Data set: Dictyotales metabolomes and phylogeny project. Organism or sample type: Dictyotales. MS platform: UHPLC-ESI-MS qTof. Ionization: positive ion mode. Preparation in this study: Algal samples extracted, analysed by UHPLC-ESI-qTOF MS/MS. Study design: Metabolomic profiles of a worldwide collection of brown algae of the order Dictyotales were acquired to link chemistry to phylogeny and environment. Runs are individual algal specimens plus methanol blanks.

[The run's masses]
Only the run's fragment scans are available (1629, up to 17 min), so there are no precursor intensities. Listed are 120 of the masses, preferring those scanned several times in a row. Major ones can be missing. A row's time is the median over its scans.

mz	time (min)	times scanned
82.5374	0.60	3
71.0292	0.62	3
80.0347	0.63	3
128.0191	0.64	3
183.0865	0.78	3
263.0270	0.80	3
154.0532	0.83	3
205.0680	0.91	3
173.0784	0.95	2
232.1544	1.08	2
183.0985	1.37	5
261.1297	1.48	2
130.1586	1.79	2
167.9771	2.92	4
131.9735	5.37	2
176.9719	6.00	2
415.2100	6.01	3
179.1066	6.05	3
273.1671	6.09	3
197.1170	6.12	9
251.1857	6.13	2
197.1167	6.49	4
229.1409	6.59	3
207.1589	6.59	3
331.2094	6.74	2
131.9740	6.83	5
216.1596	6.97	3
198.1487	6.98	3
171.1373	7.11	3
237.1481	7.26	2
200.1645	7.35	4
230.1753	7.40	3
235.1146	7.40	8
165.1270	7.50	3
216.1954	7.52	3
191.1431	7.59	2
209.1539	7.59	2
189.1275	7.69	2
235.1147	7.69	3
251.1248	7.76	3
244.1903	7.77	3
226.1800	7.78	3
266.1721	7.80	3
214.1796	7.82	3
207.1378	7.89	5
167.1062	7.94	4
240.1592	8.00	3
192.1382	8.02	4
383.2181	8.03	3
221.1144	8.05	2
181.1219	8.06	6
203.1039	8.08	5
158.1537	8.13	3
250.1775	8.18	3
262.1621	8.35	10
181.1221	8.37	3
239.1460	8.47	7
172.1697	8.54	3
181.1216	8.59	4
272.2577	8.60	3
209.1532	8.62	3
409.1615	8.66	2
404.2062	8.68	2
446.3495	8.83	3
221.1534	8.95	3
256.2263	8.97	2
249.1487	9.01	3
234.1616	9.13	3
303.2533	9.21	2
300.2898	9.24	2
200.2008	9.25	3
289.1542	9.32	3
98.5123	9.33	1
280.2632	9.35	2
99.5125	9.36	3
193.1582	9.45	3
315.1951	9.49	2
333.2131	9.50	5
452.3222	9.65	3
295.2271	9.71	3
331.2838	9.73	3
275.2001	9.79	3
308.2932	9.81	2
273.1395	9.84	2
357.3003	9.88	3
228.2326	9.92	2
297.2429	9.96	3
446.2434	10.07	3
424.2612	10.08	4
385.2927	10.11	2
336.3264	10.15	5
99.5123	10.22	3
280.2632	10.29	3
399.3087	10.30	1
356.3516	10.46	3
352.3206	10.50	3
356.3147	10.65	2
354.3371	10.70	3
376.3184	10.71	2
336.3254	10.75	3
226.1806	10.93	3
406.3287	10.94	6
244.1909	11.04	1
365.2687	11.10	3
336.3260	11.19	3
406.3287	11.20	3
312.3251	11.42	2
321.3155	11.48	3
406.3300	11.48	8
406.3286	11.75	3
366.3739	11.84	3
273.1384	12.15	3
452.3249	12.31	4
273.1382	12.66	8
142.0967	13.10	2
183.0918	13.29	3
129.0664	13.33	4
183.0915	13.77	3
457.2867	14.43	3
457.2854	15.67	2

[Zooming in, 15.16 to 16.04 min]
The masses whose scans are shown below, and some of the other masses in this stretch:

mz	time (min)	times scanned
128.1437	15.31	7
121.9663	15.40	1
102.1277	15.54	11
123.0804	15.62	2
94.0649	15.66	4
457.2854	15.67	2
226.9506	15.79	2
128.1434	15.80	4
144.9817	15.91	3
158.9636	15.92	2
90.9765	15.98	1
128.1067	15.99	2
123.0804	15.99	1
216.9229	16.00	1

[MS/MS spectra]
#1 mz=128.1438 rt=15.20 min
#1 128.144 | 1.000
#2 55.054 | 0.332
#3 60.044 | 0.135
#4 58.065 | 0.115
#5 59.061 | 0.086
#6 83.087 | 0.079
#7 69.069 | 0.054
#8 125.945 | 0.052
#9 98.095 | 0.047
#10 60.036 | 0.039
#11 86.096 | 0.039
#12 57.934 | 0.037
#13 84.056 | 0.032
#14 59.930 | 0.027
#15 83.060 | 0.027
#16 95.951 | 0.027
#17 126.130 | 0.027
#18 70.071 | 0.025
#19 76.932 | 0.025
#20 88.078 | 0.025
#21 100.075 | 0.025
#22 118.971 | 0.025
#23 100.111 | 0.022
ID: C8H18N+; most likely C8H17N as [M+H]+. No structure assigned.
Peaks: 128.144 C8H18N+ (precursor); 100.111 C6H14N+; 98.095 C6H12N+; 86.096 C5H12N+; 69.069 C5H9+; 58.065 C3H8N+; 55.054 C4H7+

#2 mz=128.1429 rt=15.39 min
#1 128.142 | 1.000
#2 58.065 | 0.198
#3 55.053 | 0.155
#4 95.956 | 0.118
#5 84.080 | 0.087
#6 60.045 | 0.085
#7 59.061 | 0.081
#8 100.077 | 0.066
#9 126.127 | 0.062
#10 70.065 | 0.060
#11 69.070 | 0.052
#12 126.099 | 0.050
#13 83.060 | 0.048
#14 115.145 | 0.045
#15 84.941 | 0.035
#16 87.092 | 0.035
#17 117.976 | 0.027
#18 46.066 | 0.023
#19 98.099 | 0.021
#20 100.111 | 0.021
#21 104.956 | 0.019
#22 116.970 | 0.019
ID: Composition C8H18N+; not identified further. This scan alone may not settle the call.

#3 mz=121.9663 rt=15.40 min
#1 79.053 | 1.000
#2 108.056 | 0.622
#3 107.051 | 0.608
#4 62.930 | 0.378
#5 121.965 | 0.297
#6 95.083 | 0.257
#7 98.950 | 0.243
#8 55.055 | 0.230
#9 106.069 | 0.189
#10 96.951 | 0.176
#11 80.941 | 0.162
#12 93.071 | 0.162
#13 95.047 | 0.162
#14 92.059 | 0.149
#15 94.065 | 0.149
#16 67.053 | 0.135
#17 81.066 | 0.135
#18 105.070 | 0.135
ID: Formula: undetermined. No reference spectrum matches.

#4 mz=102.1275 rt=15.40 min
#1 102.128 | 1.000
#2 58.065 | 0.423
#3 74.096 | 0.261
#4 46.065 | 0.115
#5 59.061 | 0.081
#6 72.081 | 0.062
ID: [M+H]+ of C6H15N, probably Triethylamine, CCN(CC)CC. Likely class: Organonitrogen compounds.
Peaks: 102.128 C6H16N+ (precursor); 74.096 C4H12N+; 72.081 C4H10N+; 58.065 C3H8N+; 46.065 C2H8N+
Ranked candidates for C6H15N [M+H]+: Triethylamine, CCN(CC)CC (82%); other (18%)

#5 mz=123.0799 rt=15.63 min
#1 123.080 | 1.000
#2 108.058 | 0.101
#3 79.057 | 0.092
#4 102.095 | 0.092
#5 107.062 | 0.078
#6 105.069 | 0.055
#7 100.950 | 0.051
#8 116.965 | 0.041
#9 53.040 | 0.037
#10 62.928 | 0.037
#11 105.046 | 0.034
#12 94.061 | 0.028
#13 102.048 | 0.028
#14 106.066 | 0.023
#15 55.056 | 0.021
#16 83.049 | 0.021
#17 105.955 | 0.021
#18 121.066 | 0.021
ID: C8H11O+; most likely C8H10O as [M+H]+. No structure assigned.

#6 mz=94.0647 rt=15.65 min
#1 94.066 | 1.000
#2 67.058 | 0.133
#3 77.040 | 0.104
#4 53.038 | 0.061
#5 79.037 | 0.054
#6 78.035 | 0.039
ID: Composition C6H8N+; not identified further. This scan alone may not settle the call.

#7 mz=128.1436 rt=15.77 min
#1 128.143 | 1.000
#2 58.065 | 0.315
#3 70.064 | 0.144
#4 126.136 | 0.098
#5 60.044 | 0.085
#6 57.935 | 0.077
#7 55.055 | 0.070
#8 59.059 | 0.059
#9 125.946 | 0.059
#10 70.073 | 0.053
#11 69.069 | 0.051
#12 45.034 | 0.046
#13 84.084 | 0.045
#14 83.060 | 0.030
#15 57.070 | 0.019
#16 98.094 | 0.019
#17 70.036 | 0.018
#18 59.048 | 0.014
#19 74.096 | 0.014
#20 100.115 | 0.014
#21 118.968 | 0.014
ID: C8H18N+; most likely C8H17N as [M+H]+. No structure assigned.
Peaks: 74.096 C4H12N+; 70.064 C4H8N+; 69.069 C5H9+; 58.065 C3H8N+; 57.070 C4H9+; 55.055 C4H7+

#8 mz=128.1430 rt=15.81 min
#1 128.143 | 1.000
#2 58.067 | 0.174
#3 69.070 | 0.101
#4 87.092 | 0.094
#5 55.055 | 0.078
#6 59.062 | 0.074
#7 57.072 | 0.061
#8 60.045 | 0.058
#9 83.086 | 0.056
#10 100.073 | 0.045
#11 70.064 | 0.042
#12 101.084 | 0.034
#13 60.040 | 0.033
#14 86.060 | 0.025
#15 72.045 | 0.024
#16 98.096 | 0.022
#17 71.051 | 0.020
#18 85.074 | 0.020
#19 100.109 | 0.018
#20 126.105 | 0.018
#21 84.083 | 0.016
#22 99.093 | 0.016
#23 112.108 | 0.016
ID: Composition C8H18N+; not identified further. This scan alone may not settle the call.

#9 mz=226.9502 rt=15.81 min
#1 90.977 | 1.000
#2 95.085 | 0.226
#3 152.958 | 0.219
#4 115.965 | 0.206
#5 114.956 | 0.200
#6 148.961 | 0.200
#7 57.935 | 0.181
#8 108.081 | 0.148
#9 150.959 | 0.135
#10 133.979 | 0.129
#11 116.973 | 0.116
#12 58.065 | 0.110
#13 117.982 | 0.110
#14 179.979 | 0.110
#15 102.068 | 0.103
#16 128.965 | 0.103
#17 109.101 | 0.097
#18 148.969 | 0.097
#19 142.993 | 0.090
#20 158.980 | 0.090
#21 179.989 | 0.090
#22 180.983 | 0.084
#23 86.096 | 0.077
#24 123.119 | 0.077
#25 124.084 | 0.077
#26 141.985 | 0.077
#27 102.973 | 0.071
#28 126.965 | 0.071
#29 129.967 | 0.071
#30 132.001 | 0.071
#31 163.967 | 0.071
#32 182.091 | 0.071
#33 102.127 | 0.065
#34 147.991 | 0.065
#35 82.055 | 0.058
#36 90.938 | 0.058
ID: Reads as salt cluster ion.

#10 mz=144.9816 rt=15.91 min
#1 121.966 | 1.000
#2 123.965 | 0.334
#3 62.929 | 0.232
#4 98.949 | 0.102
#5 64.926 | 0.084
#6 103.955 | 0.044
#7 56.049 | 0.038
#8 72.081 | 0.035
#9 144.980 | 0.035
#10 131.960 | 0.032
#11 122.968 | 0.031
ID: Reads as inorganic or metal-containing ion.

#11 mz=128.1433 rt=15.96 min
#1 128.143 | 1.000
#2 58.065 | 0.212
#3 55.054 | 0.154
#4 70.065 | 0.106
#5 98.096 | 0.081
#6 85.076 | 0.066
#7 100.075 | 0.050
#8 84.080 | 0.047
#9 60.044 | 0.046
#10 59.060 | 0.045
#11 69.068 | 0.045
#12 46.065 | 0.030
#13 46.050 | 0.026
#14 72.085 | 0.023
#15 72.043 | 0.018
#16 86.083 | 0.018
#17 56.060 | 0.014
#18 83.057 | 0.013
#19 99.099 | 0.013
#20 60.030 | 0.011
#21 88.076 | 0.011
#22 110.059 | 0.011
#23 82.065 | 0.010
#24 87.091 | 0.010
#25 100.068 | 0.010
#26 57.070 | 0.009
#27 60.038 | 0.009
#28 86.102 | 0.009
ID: C8H18N+; most likely C8H17N as [M+H]+. No structure assigned.
Peaks: 128.143 C8H18N+ (precursor); 98.096 C6H12N+; 84.080 C5H10N+; 70.065 C4H8N+; 58.065 C3H8N+; 57.070 C4H9+; 55.054 C4H7+; 46.065 C2H8N+

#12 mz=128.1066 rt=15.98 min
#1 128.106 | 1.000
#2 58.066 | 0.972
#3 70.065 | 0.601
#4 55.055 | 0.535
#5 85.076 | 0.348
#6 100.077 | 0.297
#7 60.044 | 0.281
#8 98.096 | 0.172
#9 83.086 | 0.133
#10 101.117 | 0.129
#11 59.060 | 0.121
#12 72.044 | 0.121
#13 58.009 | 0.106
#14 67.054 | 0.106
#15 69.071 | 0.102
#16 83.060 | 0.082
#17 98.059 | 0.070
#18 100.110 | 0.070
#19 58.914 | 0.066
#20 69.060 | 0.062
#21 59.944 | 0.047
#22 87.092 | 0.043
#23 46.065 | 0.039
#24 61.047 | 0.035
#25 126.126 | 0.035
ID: C7H14NO+; most likely C7H13NO as [M+H]+. No structure assigned.
Peaks: 128.106 C7H14NO+ (precursor); 98.096 C6H12N+; 98.059 C5H8NO+; 83.086 C6H11+; 72.044 C3H6NO+; 70.065 C4H8N+; 69.071 C5H9+; 67.054 C5H7+; 60.044 C2H6NO+; 58.066 C3H8N+; 46.065 C2H8N+

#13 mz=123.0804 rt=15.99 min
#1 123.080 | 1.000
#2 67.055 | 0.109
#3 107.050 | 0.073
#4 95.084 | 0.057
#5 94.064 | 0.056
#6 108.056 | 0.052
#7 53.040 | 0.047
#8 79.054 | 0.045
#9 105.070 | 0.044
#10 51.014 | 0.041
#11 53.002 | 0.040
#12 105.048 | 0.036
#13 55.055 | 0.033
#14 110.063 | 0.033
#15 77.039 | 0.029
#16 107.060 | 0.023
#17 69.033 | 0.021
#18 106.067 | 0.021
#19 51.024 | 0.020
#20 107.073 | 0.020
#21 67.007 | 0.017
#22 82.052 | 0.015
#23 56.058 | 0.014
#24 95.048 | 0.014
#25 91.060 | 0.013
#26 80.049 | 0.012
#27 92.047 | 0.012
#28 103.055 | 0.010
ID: Composition C8H11O+; not identified further.

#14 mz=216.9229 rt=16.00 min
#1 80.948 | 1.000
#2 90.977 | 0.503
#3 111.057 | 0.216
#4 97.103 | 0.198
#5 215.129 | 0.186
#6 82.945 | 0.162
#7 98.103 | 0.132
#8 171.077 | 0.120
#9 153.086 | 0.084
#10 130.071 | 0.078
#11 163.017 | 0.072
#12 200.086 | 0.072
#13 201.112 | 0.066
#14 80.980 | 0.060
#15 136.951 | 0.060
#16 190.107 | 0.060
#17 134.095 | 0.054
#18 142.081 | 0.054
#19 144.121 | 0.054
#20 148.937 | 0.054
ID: Likely salt cluster ion: C2O2ClF3Na3+. This scan alone may not settle the call.

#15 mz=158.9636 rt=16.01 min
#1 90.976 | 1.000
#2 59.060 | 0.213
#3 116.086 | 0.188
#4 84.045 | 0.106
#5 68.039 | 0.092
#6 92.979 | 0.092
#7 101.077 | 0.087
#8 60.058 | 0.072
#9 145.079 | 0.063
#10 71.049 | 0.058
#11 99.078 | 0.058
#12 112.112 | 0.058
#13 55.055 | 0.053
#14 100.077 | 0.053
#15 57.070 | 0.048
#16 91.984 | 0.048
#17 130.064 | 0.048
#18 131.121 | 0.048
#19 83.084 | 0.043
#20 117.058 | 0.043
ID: Reads as salt cluster ion. This scan alone may not settle the call.

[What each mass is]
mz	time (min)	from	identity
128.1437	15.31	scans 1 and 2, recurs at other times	probably C8H17N [M+H]+ (perhaps background, or a peak's tail)
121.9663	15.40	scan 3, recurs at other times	unknown (perhaps background, or a peak's tail)
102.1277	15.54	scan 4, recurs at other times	likely Triethylamine, C6H15N [M+H]+, usually a lab contaminant (perhaps background, or a peak's tail)
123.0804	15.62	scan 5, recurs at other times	probably C8H10O [M+H]+ (perhaps background, or a peak's tail)
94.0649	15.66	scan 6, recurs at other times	probably C6H8N+ (perhaps background, or a peak's tail)
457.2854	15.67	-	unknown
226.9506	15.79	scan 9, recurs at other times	probably a salt cluster ion (perhaps background, or a peak's tail)
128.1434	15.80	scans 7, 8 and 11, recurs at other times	probably C8H17N [M+H]+ (perhaps background, or a peak's tail)
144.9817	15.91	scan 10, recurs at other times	probably an inorganic or metal-containing ion (perhaps background, or a peak's tail)
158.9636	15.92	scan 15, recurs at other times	probably a salt cluster ion (perhaps background, or a peak's tail)
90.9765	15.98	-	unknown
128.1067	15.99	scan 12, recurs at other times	probably C7H13NO [M+H]+ (perhaps background, or a peak's tail)
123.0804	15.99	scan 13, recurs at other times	probably C8H11O+ (perhaps background, or a peak's tail)
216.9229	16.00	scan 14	probably a salt cluster ion